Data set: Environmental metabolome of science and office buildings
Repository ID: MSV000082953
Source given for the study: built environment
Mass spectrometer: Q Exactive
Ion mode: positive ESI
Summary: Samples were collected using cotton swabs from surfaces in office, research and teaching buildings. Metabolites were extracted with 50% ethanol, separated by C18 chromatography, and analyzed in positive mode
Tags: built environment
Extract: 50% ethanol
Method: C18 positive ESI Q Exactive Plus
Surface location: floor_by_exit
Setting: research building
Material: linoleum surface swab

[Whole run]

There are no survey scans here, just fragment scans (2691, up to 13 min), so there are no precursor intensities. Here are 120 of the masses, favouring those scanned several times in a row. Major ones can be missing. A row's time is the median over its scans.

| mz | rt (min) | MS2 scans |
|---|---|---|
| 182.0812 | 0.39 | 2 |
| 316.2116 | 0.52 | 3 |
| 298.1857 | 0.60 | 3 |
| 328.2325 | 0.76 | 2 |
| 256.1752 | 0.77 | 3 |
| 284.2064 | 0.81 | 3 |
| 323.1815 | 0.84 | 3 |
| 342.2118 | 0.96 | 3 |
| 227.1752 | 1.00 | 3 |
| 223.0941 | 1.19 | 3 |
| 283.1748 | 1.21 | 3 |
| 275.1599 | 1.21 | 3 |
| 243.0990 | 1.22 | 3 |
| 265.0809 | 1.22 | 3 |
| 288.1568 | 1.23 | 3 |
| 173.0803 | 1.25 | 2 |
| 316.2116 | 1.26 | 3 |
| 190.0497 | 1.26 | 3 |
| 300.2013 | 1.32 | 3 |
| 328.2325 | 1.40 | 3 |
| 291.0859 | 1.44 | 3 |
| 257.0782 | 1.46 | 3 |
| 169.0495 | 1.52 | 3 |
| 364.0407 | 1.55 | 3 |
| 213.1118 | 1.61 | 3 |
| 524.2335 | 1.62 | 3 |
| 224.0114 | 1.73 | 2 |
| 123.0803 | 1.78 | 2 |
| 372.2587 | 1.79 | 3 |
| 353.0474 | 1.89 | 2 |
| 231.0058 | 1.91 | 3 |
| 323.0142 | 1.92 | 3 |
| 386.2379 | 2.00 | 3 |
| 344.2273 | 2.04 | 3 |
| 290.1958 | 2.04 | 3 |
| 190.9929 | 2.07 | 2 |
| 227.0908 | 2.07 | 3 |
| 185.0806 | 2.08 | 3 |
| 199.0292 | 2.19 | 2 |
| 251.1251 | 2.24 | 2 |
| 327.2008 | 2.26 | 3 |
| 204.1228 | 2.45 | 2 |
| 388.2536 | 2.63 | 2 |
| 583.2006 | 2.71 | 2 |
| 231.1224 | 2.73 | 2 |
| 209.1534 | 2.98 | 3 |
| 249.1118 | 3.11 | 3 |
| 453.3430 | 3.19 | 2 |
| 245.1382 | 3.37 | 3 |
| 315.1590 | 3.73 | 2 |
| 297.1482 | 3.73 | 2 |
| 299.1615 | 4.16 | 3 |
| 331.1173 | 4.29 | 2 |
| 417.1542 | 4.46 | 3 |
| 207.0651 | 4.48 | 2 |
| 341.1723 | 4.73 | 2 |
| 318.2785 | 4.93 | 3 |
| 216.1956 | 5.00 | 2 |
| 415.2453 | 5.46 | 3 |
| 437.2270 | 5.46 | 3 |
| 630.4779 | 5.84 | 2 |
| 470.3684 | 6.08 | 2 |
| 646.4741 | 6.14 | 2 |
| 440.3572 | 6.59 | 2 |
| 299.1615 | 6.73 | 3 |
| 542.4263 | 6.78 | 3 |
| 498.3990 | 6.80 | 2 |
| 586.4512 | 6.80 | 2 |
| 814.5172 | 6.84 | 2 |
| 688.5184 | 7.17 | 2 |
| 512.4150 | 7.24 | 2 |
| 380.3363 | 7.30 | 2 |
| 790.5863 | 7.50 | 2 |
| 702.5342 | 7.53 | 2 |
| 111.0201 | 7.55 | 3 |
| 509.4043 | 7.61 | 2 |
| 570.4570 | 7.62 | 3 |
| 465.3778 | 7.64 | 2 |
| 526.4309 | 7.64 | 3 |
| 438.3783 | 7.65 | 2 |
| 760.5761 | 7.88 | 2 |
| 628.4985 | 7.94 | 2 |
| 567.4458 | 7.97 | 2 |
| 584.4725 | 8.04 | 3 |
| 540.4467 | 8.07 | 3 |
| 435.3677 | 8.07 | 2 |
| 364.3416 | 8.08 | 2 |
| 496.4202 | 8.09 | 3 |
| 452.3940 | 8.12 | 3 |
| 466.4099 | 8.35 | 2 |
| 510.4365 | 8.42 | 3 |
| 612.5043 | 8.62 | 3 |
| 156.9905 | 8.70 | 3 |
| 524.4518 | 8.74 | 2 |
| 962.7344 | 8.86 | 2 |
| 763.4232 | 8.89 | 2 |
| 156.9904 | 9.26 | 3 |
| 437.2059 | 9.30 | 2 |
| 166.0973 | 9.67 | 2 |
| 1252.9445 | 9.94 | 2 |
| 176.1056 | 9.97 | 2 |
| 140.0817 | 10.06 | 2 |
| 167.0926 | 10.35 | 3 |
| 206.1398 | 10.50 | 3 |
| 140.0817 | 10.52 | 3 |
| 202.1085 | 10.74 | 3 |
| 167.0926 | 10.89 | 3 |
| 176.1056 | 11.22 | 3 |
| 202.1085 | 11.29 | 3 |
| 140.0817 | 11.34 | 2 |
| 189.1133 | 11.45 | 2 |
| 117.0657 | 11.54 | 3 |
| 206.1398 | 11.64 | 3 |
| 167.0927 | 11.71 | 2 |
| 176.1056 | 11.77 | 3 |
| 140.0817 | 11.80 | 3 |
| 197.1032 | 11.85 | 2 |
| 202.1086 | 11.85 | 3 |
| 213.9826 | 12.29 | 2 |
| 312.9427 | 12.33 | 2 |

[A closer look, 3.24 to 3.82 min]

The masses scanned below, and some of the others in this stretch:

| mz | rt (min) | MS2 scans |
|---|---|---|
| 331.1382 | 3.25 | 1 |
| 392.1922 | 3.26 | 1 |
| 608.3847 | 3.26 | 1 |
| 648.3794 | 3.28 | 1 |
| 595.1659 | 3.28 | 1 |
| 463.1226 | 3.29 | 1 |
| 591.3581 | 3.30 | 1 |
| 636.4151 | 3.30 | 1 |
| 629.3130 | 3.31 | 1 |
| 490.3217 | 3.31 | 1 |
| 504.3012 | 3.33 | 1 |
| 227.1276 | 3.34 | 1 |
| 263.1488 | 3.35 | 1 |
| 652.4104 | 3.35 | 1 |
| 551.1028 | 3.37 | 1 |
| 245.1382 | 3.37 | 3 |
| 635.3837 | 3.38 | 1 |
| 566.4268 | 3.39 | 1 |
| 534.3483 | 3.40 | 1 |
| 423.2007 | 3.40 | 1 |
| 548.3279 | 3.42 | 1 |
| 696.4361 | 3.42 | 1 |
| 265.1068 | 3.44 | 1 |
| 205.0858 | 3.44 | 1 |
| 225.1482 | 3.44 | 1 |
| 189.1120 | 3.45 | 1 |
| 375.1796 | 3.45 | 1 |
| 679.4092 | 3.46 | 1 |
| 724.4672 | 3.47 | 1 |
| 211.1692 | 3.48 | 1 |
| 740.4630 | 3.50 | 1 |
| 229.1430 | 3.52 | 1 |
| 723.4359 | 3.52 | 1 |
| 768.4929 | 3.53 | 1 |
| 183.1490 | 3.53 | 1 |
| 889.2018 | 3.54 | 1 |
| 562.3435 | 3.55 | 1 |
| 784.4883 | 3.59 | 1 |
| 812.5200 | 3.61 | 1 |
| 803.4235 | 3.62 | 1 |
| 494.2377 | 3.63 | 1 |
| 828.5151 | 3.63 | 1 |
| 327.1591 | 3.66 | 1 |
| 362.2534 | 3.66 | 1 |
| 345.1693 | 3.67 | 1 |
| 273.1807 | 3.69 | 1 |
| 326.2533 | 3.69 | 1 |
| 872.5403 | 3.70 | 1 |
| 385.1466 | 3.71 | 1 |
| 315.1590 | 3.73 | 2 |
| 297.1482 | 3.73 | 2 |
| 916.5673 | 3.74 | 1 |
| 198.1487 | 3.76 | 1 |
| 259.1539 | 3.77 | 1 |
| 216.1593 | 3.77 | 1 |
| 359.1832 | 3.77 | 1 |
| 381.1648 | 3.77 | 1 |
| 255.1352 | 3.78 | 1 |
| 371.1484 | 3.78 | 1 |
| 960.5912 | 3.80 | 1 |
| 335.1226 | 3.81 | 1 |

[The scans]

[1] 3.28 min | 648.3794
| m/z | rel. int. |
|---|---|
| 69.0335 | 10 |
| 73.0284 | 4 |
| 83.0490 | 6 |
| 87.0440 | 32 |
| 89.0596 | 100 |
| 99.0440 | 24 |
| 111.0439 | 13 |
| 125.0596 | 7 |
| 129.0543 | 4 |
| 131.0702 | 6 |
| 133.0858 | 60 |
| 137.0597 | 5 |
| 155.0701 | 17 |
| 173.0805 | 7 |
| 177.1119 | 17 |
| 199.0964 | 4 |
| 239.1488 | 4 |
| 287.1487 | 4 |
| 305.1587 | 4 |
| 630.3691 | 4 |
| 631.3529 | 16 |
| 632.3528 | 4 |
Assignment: Likely formula C28H54O15 ([M+NH4]+, ion C28H58NO15+).
Candidates for C28H54O15 [M+NH4]+, with the chance of each: OCCOCCOCCOCCOCCOCCOC1COC2C(OCCOCCOCCOCCOCCO)COC12 (in silico): 14%; other: 86%
Fragment ions: 69.0335: C4H5O+; 73.0284: C3H5O2+; 83.0490: C5H7O+; 87.0440: C4H7O2+; 89.0596: C4H9O2+; 99.0440: C5H7O2+; 111.0439: C6H7O2+; 125.0596: C7H9O2+; 129.0543: C6H9O3+; 131.0702: C6H11O3+; 137.0597: C8H9O2+; 155.0701: C8H11O3+; 173.0805: C8H13O4+; 177.1119: C8H17O4+; 199.0964: C10H15O4+; 305.1587: C14H25O7+; 630.3691: C28H56NO14+ loss of H2O; 631.3529: C28H55O15+ loss of NH3

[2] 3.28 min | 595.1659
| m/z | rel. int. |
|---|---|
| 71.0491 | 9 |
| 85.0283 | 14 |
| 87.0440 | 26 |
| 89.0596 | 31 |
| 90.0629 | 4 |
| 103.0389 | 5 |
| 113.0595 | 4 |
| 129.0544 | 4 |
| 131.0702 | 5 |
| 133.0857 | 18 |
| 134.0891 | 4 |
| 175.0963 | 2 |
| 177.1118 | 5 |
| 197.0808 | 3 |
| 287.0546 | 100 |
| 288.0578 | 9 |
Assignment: The ion is C27H31O15+.
Fragment ions: 71.0491: C4H7O+; 85.0283: C4H5O2+; 87.0440: C4H7O2+; 89.0596: C4H9O2+; 103.0389: C4H7O3+; 129.0544: C6H9O3+; 131.0702: C6H11O3+; 177.1118: C8H17O4+; 287.0546: C15H11O6+

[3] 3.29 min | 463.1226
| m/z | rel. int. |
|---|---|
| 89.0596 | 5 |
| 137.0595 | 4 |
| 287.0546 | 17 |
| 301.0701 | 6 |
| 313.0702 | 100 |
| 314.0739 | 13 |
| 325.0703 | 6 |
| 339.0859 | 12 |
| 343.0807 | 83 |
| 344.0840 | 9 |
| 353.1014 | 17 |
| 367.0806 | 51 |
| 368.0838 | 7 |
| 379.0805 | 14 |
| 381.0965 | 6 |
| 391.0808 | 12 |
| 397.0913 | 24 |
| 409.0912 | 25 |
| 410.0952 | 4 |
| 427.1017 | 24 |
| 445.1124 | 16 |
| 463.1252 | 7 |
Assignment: The ion is C22H23O11+.
Fragment ions: 89.0596: C4H9O2+; 137.0595: C8H9O2+; 287.0546: C15H11O6+; 301.0701: C16H13O6+; 313.0702: C17H13O6+; 325.0703: C18H13O6+; 339.0859: C19H15O6+; 343.0807: C18H15O7+; 353.1014: C20H17O6+; 367.0806: C20H15O7+; 379.0805: C21H15O7+; 381.0965: C21H17O7+; 391.0808: C22H15O7+; 397.0913: C21H17O8+; 409.0912: C22H17O8+ loss of 3 H2O; 427.1017: C22H19O9+ loss of 2 H2O; 445.1124: C22H21O10+ loss of H2O; 463.1252: C22H23O11+ (precursor)

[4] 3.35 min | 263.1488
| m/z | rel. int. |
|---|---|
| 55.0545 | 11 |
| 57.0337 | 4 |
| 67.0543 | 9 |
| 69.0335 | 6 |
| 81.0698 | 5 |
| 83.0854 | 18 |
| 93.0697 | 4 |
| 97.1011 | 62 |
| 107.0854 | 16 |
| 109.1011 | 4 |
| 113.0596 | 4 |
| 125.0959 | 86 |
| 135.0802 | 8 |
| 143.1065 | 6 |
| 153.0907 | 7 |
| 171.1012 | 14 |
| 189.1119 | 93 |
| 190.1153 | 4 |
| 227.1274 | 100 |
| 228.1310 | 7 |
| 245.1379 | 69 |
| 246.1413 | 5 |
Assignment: Tentative: MG 9:1;O2 (C12H22O6, [M+H]+).
Fragment ions: 55.0545: C4H7+; 57.0337: C3H5O+; 67.0543: C5H7+; 69.0335: C4H5O+; 81.0698: C6H9+; 83.0854: C6H11+; 93.0697: C7H9+; 97.1011: C7H13+; 107.0854: C8H11+; 109.1011: C8H13+; 125.0959: C8H13O+; 135.0802: C9H11O+; 143.1065: C8H15O2+; 153.0907: C9H13O2+; 171.1012: C9H15O3+ loss of C3H8O3; 189.1119: C9H17O4+ loss of C3H6O2; 227.1274: C12H19O4+ loss of 2 H2O; 245.1379: C12H21O5+ loss of H2O

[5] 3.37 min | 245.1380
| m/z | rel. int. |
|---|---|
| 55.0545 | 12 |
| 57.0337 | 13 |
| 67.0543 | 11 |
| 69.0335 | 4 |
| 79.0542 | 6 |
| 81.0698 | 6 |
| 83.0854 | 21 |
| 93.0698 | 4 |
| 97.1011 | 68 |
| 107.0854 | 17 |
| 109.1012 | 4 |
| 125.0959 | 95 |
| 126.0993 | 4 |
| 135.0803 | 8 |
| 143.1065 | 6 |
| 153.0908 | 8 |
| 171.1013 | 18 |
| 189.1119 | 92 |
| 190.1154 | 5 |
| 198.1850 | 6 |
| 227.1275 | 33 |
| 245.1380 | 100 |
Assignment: Appears at about the same time as scan 4, and together they fit one molecule, C12H22O6, as [M+H]+ there and [M+H-H2O]+ here. So this ion is probably C12H21O5+.
Fragment ions: 55.0545: C4H7+; 57.0337: C3H5O+; 67.0543: C5H7+; 69.0335: C4H5O+; 79.0542: C6H7+; 81.0698: C6H9+; 83.0854: C6H11+; 93.0698: C7H9+; 97.1011: C7H13+; 107.0854: C8H11+; 109.1012: C8H13+; 125.0959: C8H13O+; 135.0803: C9H11O+; 143.1065: C8H15O2+; 153.0908: C9H13O2+ loss of C3H8O3; 171.1013: C9H15O3+ loss of C3H6O2; 189.1119: C9H17O4+ loss of C3H4O; 227.1275: C12H19O4+ loss of H2O; 245.1380: C12H21O5+ (precursor)

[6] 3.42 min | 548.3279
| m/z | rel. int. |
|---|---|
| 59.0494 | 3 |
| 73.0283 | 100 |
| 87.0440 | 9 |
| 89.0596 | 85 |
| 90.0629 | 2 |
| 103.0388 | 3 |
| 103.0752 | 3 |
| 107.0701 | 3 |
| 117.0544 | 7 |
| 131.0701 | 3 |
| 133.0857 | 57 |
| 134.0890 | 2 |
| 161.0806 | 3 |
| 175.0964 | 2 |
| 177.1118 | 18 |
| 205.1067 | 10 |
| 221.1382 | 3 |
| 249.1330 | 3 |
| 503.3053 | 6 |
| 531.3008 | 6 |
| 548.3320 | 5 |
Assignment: Likely formula C23H46O13 ([M+NH4]+, ion C23H50NO13+).
Candidates for C23H46O13 [M+NH4]+, with the chance of each: O=COCCOCCOCCOCCOCCOCCOCCOCCOCCOCCOCCO (in silico): 20%; other: 80%
Fragment ions: 73.0283: C3H5O2+; 87.0440: C4H7O2+; 89.0596: C4H9O2+; 117.0544: C5H9O3+; 177.1118: C8H17O4+; 205.1067: C9H17O5+; 503.3053: C22H47O12+ loss of CH3NO; 531.3008: C23H47O13+ loss of NH3; 548.3320: C23H50NO13+ (precursor)

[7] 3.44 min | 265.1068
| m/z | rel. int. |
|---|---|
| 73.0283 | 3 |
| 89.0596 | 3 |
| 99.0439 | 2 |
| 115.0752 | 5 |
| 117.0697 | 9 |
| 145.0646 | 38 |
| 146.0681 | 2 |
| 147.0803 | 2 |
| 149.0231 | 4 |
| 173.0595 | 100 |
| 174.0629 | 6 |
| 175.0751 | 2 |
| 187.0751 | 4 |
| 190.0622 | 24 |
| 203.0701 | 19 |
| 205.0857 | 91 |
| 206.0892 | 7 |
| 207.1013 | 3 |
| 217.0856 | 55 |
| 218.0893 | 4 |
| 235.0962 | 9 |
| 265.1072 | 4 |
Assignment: The ion is C14H17O5+.
Fragment ions: 115.0752: C6H11O2+; 117.0697: C9H9+; 145.0646: C10H9O+; 149.0231: C8H5O3+; 173.0595: C11H9O2+ loss of C3H8O3; 190.0622: C11H10O3+•; 203.0701: C12H11O3+ loss of C2H6O2; 205.0857: C12H13O3+ loss of C2H4O2; 217.0856: C13H13O3+ loss of CH4O2; 235.0962: C13H15O4+ loss of CH2O; 265.1072: C14H17O5+ (precursor)

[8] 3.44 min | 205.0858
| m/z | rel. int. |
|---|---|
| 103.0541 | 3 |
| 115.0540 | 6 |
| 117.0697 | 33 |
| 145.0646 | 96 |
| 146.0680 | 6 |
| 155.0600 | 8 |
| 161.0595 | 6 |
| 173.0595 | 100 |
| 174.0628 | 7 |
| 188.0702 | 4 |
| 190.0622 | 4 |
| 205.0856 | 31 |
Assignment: The ion is C12H13O3+.
Fragment ions: 115.0540: C9H7+ loss of C3H6O3; 117.0697: C9H9+ loss of C3H4O3; 145.0646: C10H9O+ loss of C2H4O2; 161.0595: C10H9O2+ loss of C2H4O; 173.0595: C11H9O2+ loss of CH4O; 205.0856: C12H13O3+ (precursor)

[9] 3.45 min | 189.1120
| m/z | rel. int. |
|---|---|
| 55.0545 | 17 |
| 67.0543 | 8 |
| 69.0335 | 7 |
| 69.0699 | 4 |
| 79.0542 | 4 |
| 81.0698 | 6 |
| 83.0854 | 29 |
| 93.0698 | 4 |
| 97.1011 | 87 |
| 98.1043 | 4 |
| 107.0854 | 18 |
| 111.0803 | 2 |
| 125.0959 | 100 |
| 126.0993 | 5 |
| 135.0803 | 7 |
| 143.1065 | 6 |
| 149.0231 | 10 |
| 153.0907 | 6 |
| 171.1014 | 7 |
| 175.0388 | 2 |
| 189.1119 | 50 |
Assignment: Neutral formula C9H16O4 ([M+H]+); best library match Azelaic acid, SMILES O=C(O)CCCCCCCC(=O)O. Stereochemistry is not determined.
Fragment ions: 55.0545: C4H7+; 67.0543: C5H7+; 69.0335: C4H5O+; 69.0699: C5H9+; 79.0542: C6H7+; 81.0698: C6H9+; 83.0854: C6H11+; 93.0698: C7H9+; 97.1011: C7H13+ loss of C2H4O4; 107.0854: C8H11+; 111.0803: C7H11O+ loss of C2H6O3; 125.0959: C8H13O+ loss of CH2O2 + H2O; 135.0803: C9H11O+ loss of 3 H2O; 143.1065: C8H15O2+ loss of CH2O2; 153.0907: C9H13O2+ loss of 2 H2O; 171.1014: C9H15O3+ loss of H2O; 189.1119: C9H17O4+ (precursor)

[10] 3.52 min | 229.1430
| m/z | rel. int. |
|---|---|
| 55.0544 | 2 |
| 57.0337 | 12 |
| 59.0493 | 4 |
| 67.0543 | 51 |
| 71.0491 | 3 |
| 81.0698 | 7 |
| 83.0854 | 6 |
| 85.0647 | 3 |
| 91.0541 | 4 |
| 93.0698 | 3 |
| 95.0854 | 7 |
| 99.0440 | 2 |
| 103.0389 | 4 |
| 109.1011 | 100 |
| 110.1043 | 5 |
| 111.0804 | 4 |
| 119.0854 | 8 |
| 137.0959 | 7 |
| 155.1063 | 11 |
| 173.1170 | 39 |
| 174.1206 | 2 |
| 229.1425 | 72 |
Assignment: Likely formula C12H20O4 ([M+H]+, ion C12H21O4+).
Fragment ions: 57.0337: C3H5O+; 59.0493: C3H7O+; 67.0543: C5H7+; 81.0698: C6H9+; 83.0854: C6H11+; 91.0541: C7H7+; 95.0854: C7H11+; 109.1011: C8H13+; 111.0804: C7H11O+; 119.0854: C9H11+; 137.0959: C9H13O+ loss of C3H8O3; 155.1063: C9H15O2+ loss of C3H6O2; 173.1170: C9H17O3+ loss of C3H4O; 229.1425: C12H21O4+ (precursor)

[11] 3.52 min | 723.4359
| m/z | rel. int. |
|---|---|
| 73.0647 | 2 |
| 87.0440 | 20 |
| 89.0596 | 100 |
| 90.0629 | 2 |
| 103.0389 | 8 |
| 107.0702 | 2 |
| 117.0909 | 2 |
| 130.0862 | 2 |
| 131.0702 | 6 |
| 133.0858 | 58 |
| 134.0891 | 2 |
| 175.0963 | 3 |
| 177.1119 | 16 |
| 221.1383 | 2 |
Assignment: HO-PEG16-OH, OCCOCCOCCOCCOCCOCCOCCOCCOCCOCCOCCOCCOCCOCCOCCOCCO; C32H66O17, [M+H]+. No standard was run.
Candidates for C32H66O17 [M+H]+, with the chance of each: HO-PEG16-OH, OCCOCCOCCOCCOCCOCCOCCOCCOCCOCCOCCOCCOCCOCCOCCOCCO: 95%; other: 5%
Fragment ions: 87.0440: C4H7O2+; 89.0596: C4H9O2+ (*CCOCCO); 103.0389: C4H7O3+; 131.0702: C6H11O3+; 177.1119: C8H17O4+ (*CCOCCOCCOCCO)

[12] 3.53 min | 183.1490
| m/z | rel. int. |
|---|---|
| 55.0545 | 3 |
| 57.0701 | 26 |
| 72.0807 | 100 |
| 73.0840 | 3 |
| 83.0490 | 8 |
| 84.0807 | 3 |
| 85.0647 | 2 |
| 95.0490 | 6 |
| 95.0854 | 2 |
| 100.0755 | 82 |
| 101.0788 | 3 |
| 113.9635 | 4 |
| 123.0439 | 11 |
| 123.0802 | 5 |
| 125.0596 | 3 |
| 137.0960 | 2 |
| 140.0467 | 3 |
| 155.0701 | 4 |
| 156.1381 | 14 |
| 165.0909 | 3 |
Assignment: The ion is C10H19N2O+.
Fragment ions: 57.0701: C4H9+; 72.0807: C4H10N+; 83.0490: C5H7O+; 95.0490: C6H7O+ loss of C4H12N2; 100.0755: C5H10NO+ loss of C5H9N; 123.0802: C8H11O+ loss of C2H8N2; 156.1381: C9H18NO+ loss of HCN

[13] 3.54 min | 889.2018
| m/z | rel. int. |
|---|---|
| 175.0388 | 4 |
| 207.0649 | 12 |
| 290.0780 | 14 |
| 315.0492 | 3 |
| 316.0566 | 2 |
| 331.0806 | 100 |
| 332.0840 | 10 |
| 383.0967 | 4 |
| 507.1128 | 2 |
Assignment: Tentatively Tricin 7-[sinapoyl-(->2)-glucuronyl-(1->2)-glucuronide], COc1cc(C=CC(=O)OC2C(OC3C(Oc4cc(O)c5c(=O)cc(-c6cc(OC)c(O)c(OC)c6)oc5c4)OC(C(=O)O)C(O)C3O)OC(C(=O)O)C(O)C2O)cc(OC)c1O or a related isomer (C40H40O23, [M+H]+).
Fragment ions: 207.0649: C11H11O4+; 290.0780: C15H14O6+•; 331.0806: C17H15O7+; 383.0967: C17H19O10+

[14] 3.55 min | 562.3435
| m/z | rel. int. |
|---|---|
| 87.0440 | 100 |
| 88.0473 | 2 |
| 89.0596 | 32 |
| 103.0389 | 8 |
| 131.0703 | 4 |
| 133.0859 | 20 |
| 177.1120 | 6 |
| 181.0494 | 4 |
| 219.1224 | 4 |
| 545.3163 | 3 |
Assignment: Likely formula C24H48O13 ([M+NH4]+, ion C24H52NO13+).
Candidates for C24H48O13 [M+NH4]+, with the chance of each: CC(=O)OCCOCCOCCOCCOCCOCCOCCOCCOCCOCCOCCO (in silico): 22%; other: 78%
Fragment ions: 87.0440: C4H7O2+; 89.0596: C4H9O2+; 103.0389: C4H7O3+; 131.0703: C6H11O3+; 177.1120: C8H17O4+

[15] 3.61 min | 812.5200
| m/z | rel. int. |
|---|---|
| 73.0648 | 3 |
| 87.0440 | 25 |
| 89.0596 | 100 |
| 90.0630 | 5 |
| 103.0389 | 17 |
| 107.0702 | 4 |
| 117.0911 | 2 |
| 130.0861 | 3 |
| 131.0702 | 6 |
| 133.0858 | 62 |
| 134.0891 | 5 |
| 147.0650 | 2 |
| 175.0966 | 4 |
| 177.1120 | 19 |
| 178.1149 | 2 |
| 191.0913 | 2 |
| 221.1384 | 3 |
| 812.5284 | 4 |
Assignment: Ion formula probably C36H78NO18+. This spectrum alone may not be enough to confirm it.
Candidates for C36H74O18 [M+NH4]+, with the chance of each: COCCOCCOCCOCCOCCOCCOCCOCCOCCOCCOCCOCCOCCOCCOCCOCCOCCOC: 36%; COCCOCCOCCOCCOCCOCC(COCCOCCOCCOCCOCCOC)OCCOCCOCCOCCOCCOC: 3%; other: 61%
Fragment ions: 87.0440: C4H7O2+; 89.0596: C4H9O2+; 103.0389: C4H7O3+; 131.0702: C6H11O3+; 177.1120: C8H17O4+; 812.5284: C36H78NO18+ (precursor)

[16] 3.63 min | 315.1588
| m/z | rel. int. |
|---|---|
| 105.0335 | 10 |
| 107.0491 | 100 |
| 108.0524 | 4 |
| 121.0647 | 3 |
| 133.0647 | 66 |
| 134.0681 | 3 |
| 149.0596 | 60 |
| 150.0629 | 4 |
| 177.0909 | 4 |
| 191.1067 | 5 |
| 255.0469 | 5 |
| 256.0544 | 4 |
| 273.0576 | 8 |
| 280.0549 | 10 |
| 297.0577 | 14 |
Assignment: The ion is C19H23O4+.
Fragment ions: 105.0335: C7H5O+; 107.0491: C7H7O+; 133.0647: C9H9O+; 149.0596: C9H9O2+; 177.0909: C11H13O2+; 191.1067: C12H15O2+

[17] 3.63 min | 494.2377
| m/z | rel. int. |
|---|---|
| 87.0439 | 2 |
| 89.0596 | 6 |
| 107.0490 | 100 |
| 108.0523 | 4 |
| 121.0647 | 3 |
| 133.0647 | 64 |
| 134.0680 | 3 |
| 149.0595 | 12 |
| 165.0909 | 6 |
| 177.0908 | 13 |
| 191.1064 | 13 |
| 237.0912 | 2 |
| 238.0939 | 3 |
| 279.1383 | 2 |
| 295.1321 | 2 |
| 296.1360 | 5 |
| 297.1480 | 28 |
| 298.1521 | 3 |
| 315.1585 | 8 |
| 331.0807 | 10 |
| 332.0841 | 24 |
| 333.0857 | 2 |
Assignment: Neutral formula C25H32O9 ([M+NH4]+); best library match 1,7-bis(4-hydroxyphenyl)-5-[(2R,3R,4S,5S,6R)-3,4,5-trihydroxy-6-(hydroxymethyl)oxan-2-yl]oxyheptan-3-one, SMILES O=C(CCc1ccc(O)cc1)CC(CCc1ccc(O)cc1)OC1OC(CO)C(O)C(O)C1O. A positional isomer or stereoisomer could give the same spectrum.
Fragment ions: 107.0490: C7H7O+; 121.0647: C8H9O+; 133.0647: C9H9O+; 149.0595: C9H9O2+; 165.0909: C10H13O2+; 177.0908: C11H13O2+; 191.1064: C12H15O2+; 297.1480: C19H21O3+; 315.1585: C19H23O4+

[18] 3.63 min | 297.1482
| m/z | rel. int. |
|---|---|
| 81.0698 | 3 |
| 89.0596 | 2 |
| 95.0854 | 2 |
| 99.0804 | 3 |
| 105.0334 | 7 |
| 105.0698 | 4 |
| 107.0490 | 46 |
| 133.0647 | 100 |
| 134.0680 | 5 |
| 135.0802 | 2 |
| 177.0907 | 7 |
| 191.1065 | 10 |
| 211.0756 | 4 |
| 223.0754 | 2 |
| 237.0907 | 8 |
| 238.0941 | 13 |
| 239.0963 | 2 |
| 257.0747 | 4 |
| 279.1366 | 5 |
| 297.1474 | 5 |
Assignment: The ion is C19H21O3+.
Fragment ions: 105.0334: C7H5O+; 105.0698: C8H9+; 107.0490: C7H7O+; 133.0647: C9H9O+; 177.0907: C11H13O2+; 191.1065: C12H15O2+; 237.0907: C16H13O2+ loss of C3H8O; 297.1474: C19H21O3+ (precursor)

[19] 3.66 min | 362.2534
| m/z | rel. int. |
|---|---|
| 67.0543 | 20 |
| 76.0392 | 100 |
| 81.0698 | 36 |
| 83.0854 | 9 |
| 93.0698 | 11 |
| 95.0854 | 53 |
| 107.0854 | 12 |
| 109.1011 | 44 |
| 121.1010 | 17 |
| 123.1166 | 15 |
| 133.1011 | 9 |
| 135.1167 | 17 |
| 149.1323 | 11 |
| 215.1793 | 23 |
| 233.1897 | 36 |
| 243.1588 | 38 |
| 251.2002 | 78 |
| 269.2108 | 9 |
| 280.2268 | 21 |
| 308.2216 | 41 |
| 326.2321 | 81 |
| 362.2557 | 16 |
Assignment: Likely formula C18H35NO6 ([M+H]+, ion C18H36NO6+). Likely class: Carboxylic acids and derivatives.
Candidates for C18H35NO6 [M+H]+, with the chance of each: O=C(O)CNC(=O)CCCCCCCC(O)C(O)CCCCCCO (in silico): 16%; other: 84%
Fragment ions: 67.0543: C5H7+; 76.0392: C2H6NO2+; 81.0698: C6H9+; 83.0854: C6H11+; 93.0698: C7H9+; 95.0854: C7H11+; 107.0854: C8H11+; 109.1011: C8H13+; 121.1010: C9H13+; 123.1166: C9H15+; 135.1167: C10H15+; 149.1323: C11H17+; 215.1793: C16H23+; 233.1897: C16H25O+; 243.1588: C13H23O4+; 251.2002: C16H27O2+; 269.2108: C16H29O3+ loss of C2H7NO3; 280.2268: C17H30NO2+; 308.2216: C18H30NO3+ loss of 3 H2O; 326.2321: C18H32NO4+ loss of 2 H2O; 362.2557: C18H36NO6+ (precursor)

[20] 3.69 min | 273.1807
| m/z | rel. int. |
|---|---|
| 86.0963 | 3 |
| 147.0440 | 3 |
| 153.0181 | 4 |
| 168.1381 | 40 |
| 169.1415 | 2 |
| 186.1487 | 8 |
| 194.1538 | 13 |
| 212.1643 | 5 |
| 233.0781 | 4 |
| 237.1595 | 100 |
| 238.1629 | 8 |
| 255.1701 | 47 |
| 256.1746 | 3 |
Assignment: Likely formula C13H24N2O4 ([M+H]+, ion C13H25N2O4+).
Fragment ions: 168.1381: C10H18NO+; 186.1487: C10H20NO2+ loss of C3H5NO2; 194.1538: C12H20NO+ loss of CH5NO3; 212.1643: C12H22NO2+ loss of CH3NO2; 237.1595: C13H21N2O2+ loss of 2 H2O; 255.1701: C13H23N2O3+ loss of H2O

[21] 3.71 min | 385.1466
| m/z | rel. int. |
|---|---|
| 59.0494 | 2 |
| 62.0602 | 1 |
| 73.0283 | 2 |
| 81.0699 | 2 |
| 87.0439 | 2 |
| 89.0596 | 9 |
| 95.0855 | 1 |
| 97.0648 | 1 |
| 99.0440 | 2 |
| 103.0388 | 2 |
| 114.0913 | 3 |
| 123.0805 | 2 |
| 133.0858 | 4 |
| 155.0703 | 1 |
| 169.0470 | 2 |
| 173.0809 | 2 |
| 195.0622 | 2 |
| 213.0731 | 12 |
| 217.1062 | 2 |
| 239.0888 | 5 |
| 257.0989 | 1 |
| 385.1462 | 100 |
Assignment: Likely formula C16H26O9 ([M+Na]+, ion C16H26NaO9+).
Fragment ions: 59.0494: C3H7O+; 73.0283: C3H5O2+; 81.0699: C6H9+; 87.0439: C4H7O2+; 89.0596: C4H9O2+; 95.0855: C7H11+; 97.0648: C6H9O+; 99.0440: C5H7O2+; 103.0388: C4H7O3+; 123.0805: C8H11O+; 155.0703: C8H11O3+; 169.0470: C6H10NaO4+; 173.0809: C8H13O4+; 195.0622: C8H12NaO4+; 213.0731: C8H14NaO5+; 217.1062: C10H17O5+; 239.0888: C10H16NaO5+; 257.0989: C10H18NaO6+; 385.1462: C16H26NaO9+ (precursor)

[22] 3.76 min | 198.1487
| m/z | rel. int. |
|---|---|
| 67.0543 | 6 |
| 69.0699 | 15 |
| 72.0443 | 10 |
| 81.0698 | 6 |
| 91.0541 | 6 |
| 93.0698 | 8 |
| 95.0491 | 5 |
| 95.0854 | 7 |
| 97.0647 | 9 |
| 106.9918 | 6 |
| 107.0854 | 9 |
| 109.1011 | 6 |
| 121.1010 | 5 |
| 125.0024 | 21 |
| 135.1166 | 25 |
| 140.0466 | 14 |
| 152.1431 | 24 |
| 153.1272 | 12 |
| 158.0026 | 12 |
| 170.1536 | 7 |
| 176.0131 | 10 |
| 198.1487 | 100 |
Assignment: The ion is C11H20NO2+.
Candidates, with the chance of each: azacyclododecane-2,12-dione, O=C1CCCCCCCCCC(=O)N1 as [M+H]+: 9%; 11-amino-11-oxoundecanoic acid, NC(=O)CCCCCCCCCC(=O)O as [M+H-H2O]+ (in silico): 3%; other: 88%
Fragment ions: 67.0543: C5H7+; 69.0699: C5H9+; 72.0443: C3H6NO+; 81.0698: C6H9+; 91.0541: C7H7+; 93.0698: C7H9+; 95.0491: C6H7O+; 95.0854: C7H11+; 97.0647: C6H9O+; 107.0854: C8H11+ loss of C3H9NO2; 109.1011: C8H13+ loss of C3H7NO2; 121.1010: C9H13+ loss of C2H7NO2; 135.1166: C10H15+ loss of CH5NO2; 152.1431: C10H18N+ loss of CH2O2; 153.1272: C10H17O+ loss of CH3NO; 170.1536: C10H20NO+ loss of CO; 198.1487: C11H20NO2+ (precursor)

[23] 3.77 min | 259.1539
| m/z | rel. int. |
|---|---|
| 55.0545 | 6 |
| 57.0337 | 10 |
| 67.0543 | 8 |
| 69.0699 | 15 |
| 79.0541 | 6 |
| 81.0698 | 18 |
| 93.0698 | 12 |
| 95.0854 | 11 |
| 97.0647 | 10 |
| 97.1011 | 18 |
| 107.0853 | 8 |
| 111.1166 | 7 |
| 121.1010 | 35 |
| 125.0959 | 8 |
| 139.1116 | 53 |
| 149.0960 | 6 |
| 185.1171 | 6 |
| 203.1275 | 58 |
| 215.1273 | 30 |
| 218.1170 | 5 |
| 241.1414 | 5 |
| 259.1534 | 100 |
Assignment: Ion formula probably C13H23O5+.
Candidates for C13H22O5 [M+H]+, with the chance of each: 10-(oxiran-2-ylmethoxy)-10-oxodecanoic acid, O=C(O)CCCCCCCCC(=O)OCC1CO1: 21%; other: 79%
Fragment ions: 55.0545: C4H7+; 57.0337: C3H5O+; 67.0543: C5H7+; 69.0699: C5H9+; 79.0541: C6H7+; 81.0698: C6H9+; 93.0698: C7H9+; 95.0854: C7H11+; 97.0647: C6H9O+; 97.1011: C7H13+; 107.0853: C8H11+; 111.1166: C8H15+; 121.1010: C9H13+; 125.0959: C8H13O+; 139.1116: C9H15O+; 149.0960: C10H13O+; 185.1171: C10H17O3+ loss of C3H6O2; 203.1275: C10H19O4+ loss of C3H4O; 215.1273: C11H19O4+ loss of C2H4O; 259.1534: C13H23O5+ (precursor)

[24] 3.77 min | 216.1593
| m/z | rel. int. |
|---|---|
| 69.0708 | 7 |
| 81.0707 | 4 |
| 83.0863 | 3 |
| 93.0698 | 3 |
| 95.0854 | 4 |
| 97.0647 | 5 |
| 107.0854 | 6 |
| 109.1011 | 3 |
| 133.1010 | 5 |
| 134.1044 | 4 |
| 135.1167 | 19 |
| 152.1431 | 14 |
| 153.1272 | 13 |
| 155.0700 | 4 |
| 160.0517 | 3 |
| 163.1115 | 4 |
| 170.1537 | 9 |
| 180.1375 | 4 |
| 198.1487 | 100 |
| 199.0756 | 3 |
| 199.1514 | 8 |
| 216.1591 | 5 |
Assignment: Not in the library, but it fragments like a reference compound (CCCC(C)CC(CN)CC(=O)O) offset by +27.9949 = +CO. Likely C11H21NO3, observed as [M+H]+. Treat the relationship as a lead only.
Fragment ions: 69.0708: C5H9+; 81.0707: C6H9+; 83.0863: C6H11+; 93.0698: C7H9+; 95.0854: C7H11+; 97.0647: C6H9O+; 107.0854: C8H11+; 109.1011: C8H13+; 135.1167: C10H15+; 152.1431: C10H18N+ loss of CH2O2 + H2O; 153.1272: C10H17O+ loss of CH5NO2; 163.1115: C11H15O+ loss of 2 H2O + NH3; 170.1537: C10H20NO+ loss of CH2O2; 180.1375: C11H18NO+ loss of 2 H2O; 198.1487: C11H20NO2+ loss of H2O; 216.1591: C11H22NO3+ (precursor)

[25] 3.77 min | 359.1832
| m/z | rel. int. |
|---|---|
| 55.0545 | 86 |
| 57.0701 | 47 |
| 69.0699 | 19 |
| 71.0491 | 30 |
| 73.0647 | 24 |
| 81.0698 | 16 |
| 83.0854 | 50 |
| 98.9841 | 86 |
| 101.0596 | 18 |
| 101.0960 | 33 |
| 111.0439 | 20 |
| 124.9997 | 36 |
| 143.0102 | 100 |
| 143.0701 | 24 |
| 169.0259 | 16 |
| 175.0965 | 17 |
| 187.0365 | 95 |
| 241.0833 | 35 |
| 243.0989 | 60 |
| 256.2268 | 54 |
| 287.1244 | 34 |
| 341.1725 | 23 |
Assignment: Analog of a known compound (CCCCOCCOP(=O)(OCCOCCCC)OCCOCCC(C)O); mass difference -56.0626, -C4H8. Ion C14H32O8P+, neutral C14H31O8P. The formula is firmer than the structure.
Fragment ions: 55.0545: C4H7+; 57.0701: C4H9+; 69.0699: C5H9+; 71.0491: C4H7O+; 73.0647: C4H9O+; 81.0698: C6H9+; 83.0854: C6H11+; 98.9841: H4O4P+; 101.0960: C6H13O+; 124.9997: C2H6O4P+; 143.0102: C2H8O5P+; 169.0259: C4H10O5P+; 187.0365: C4H12O6P+; 241.0833: C8H18O6P+; 243.0989: C8H20O6P+; 287.1244: C10H24O7P+ loss of C4H8O; 341.1725: C14H30O7P+ loss of H2O

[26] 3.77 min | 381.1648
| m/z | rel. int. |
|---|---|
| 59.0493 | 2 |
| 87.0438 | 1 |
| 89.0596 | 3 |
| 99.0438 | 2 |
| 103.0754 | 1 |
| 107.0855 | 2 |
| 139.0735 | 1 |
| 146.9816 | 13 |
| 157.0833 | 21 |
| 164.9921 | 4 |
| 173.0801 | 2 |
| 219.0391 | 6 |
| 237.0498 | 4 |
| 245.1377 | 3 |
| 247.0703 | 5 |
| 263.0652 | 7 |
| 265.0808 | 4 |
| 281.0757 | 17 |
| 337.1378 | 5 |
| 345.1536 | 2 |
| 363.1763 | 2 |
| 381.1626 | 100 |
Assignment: Likely formula C14H31O8P ([M+Na]+, ion C14H31NaO8P+).
Fragment ions: 59.0493: C3H7O+; 87.0438: C4H7O2+; 89.0596: C4H9O2+; 99.0438: C5H7O2+; 103.0754: C5H11O2+; 107.0855: C8H11+; 139.0735: C6H12NaO2+; 146.9816: C2H5NaO4P+; 157.0833: C6H14NaO3+; 164.9921: C2H7NaO5P+; 173.0801: C8H13O4+; 219.0391: C6H13NaO5P+; 237.0498: C6H15NaO6P+; 245.1377: C12H21O5+; 247.0703: C8H17NaO5P+; 263.0652: C8H17NaO6P+; 265.0808: C8H19NaO6P+; 281.0757: C8H19NaO7P+; 337.1378: C12H27NaO7P+ loss of C2H4O; 381.1626: C14H31NaO8P+ (precursor)

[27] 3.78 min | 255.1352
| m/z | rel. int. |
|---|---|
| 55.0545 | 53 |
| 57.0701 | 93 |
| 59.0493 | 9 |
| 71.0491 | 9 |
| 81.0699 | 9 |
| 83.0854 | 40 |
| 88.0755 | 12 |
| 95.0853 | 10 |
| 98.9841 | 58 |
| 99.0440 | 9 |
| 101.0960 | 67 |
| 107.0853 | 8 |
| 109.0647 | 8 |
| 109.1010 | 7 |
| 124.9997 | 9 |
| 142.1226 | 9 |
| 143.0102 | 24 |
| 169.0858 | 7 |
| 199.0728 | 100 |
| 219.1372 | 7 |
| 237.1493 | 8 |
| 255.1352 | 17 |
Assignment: Ion formula probably C10H24O5P+.
Candidates for C10H23O5P [M+H]+, with the chance of each: 2-butoxyethyl butyl hydrogen phosphate, CCCCOCCOP(=O)(O)OCCCC: 20%; other: 80%
Fragment ions: 55.0545: C4H7+; 57.0701: C4H9+; 59.0493: C3H7O+; 71.0491: C4H7O+; 81.0699: C6H9+; 83.0854: C6H11+; 95.0853: C7H11+; 98.9841: H4O4P+; 99.0440: C5H7O2+; 101.0960: C6H13O+; 107.0853: C8H11+; 109.0647: C7H9O+; 109.1010: C8H13+; 124.9997: C2H6O4P+; 143.0102: C2H8O5P+; 199.0728: C6H16O5P+ loss of C4H8; 255.1352: C10H24O5P+ (precursor)

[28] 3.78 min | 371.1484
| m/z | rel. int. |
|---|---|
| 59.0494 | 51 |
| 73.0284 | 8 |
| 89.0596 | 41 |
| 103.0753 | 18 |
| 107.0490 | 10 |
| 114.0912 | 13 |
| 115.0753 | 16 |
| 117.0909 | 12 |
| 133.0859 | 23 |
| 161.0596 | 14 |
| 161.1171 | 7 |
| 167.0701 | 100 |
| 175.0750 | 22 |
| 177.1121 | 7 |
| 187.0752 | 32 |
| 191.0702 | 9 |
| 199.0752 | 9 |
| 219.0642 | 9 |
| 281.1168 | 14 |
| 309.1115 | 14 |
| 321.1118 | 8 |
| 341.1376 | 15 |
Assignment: The ion is C21H23O6+.
Fragment ions: 59.0494: C3H7O+; 73.0284: C3H5O2+; 103.0753: C5H11O2+; 107.0490: C7H7O+; 115.0753: C6H11O2+; 117.0909: C6H13O2+; 161.0596: C10H9O2+; 167.0701: C9H11O3+; 175.0750: C11H11O2+; 187.0752: C12H11O2+; 191.0702: C11H11O3+; 199.0752: C13H11O2+; 219.0642: C12H11O4+; 281.1168: C18H17O3+ loss of C3H6O3; 309.1115: C19H17O4+ loss of C2H6O2; 321.1118: C20H17O4+; 341.1376: C20H21O5+ loss of CH2O

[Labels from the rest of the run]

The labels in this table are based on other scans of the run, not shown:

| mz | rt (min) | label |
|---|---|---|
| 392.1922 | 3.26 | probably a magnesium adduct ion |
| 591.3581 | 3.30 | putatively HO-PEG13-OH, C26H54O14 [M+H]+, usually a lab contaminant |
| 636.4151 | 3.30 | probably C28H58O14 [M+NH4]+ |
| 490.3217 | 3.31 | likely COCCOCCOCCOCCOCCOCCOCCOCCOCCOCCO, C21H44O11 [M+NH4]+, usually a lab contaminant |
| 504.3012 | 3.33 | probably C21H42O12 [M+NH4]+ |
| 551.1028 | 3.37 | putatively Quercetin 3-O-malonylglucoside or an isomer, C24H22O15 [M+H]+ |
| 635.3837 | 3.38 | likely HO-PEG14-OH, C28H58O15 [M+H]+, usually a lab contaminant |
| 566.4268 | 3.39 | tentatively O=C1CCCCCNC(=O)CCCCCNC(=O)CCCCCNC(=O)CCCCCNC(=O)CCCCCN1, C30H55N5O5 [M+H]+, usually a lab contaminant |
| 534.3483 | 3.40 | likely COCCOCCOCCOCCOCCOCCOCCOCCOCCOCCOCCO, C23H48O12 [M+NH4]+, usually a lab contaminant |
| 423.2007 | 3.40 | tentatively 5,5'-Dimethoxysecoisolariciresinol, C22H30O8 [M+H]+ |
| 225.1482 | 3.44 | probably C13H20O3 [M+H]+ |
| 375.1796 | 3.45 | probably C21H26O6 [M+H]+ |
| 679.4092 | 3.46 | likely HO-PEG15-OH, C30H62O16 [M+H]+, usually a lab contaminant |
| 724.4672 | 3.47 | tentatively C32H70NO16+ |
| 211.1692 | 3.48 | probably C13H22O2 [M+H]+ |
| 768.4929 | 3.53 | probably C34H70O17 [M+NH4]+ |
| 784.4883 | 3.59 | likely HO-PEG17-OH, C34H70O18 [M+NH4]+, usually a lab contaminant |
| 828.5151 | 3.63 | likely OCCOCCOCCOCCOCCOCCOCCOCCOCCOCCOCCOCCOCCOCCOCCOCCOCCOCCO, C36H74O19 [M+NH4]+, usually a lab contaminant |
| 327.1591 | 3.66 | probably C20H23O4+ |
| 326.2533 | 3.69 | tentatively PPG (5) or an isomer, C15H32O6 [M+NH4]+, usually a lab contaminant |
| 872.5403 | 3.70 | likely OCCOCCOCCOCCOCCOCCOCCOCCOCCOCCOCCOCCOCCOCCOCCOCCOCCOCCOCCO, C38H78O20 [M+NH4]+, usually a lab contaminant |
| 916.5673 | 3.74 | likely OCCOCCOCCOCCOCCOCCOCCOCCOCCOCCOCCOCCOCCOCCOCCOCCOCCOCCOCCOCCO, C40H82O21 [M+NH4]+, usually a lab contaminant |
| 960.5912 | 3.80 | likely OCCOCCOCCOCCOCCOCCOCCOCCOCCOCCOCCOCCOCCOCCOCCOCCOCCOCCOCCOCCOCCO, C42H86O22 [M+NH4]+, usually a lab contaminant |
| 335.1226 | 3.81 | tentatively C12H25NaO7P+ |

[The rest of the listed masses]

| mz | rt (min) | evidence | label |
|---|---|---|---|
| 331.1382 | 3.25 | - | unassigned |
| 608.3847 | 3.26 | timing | probably [M+NH4]+ of the molecule that gives 591.3581 (putatively HO-PEG13-OH), usually a lab contaminant |
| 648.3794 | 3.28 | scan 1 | probably C28H54O15 [M+NH4]+ |
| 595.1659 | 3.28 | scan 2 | C27H31O15+ |
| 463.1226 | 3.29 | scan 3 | C22H23O11+ |
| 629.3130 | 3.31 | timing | probably [M+K]+ of the molecule that gives 591.3581 (putatively HO-PEG13-OH), usually a lab contaminant |
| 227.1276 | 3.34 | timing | probably [M+H-2H2O]+ of the molecule that gives 263.1488 (tentatively MG 9:1;O2 or an isomer) |
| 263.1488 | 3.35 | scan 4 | tentatively MG 9:1;O2 or an isomer, C12H22O6 [M+H]+ |
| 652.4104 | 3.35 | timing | probably [M+NH4]+ of the molecule that gives 635.3837 (likely HO-PEG14-OH), usually a lab contaminant |
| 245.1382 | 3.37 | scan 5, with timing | probably [M+H-H2O]+ of the molecule that gives 263.1488 (tentatively MG 9:1;O2 or an isomer) |
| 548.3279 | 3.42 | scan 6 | probably C23H46O13 [M+NH4]+ |
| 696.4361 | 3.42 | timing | probably [M+NH4]+ of the molecule that gives 679.4092 (likely HO-PEG15-OH), usually a lab contaminant |
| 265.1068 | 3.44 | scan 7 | C14H17O5+ |
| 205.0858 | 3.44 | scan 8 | C12H13O3+ |
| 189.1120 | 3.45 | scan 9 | putatively Azelaic acid, C9H16O4 [M+H]+ |
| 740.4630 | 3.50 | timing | probably [M+NH4]+ of the molecule that gives 723.4359 (HO-PEG16-OH), usually a lab contaminant |
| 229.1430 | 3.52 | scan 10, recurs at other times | probably C12H20O4 [M+H]+ (perhaps background, or a peak's tail) |
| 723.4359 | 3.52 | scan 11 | HO-PEG16-OH, C32H66O17 [M+H]+, usually a lab contaminant |
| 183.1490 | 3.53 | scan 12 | C10H19N2O+ |
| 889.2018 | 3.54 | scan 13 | tentatively Tricin 7-[sinapoyl-(->2)-glucuronyl-(1->2)-glucuronide] or an isomer, C40H40O23 [M+H]+ |
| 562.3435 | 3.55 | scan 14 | probably C24H48O13 [M+NH4]+ |
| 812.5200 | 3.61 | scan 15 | tentatively C36H78NO18+ |
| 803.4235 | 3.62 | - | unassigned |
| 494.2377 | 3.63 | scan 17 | putatively 1,7-bis(4-hydroxyphenyl)-5-[(2R,3R,4S,5S,6R)-3,4,5-trihydroxy-6-(hydroxymethyl)oxan-2-yl]oxyheptan-3-one or an isomer, C25H32O9 [M+NH4]+ |
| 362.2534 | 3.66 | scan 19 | probably C18H35NO6 [M+H]+ |
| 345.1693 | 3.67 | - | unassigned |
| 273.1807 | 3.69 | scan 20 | probably C13H24N2O4 [M+H]+ |
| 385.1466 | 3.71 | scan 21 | probably C16H26O9 [M+Na]+ |
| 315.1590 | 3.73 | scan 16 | C19H23O4+ |
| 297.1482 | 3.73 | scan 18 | C19H21O3+ |
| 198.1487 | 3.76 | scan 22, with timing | probably [M+H-H2O]+ of the molecule that gives 216.1593 (C11H21NO3) |
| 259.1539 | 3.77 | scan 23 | tentatively C13H23O5+ |
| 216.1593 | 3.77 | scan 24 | probably C11H21NO3 [M+H]+ |
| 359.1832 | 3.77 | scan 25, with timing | probably [M+H]+ of the molecule that gives 381.1648 (C14H31O8P) |
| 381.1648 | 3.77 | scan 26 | probably C14H31O8P [M+Na]+ |
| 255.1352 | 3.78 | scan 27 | tentatively C10H24O5P+ |
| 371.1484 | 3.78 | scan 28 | C21H23O6+ |

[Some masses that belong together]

- At 3.30 min, 3 masses probably come from one molecule, putatively HO-PEG13-OH (C26H54O14), usually a lab contaminant: 591.3581 [M+H]+, 608.3847 [M+NH4]+ and 629.3130 [M+K]+.
- At 3.35 min, 3 masses probably come from one molecule, tentatively MG 9:1;O2 or an isomer (C12H22O6): 263.1488 [M+H]+, 245.1382 [M+H-H2O]+ and 227.1276 [M+H-2H2O]+.
- At 3.38 min, 2 masses probably come from one molecule, likely HO-PEG14-OH (C28H58O15), usually a lab contaminant: 635.3837 [M+H]+ and 652.4104 [M+NH4]+.
- At 3.46 min, 2 masses probably come from one molecule, likely HO-PEG15-OH (C30H62O16), usually a lab contaminant: 679.4092 [M+H]+ and 696.4361 [M+NH4]+.
- At 3.52 min, 2 masses probably come from one molecule, HO-PEG16-OH (C32H66O17), usually a lab contaminant: 723.4359 [M+H]+ and 740.4630 [M+NH4]+.
- At 3.77 min, 2 masses probably come from one molecule, C11H21NO3: 216.1593 [M+H]+ and 198.1487 [M+H-H2O]+.
- At 3.77 min, 2 masses probably come from one molecule, C14H31O8P: 381.1648 [M+Na]+ and 359.1832 [M+H]+.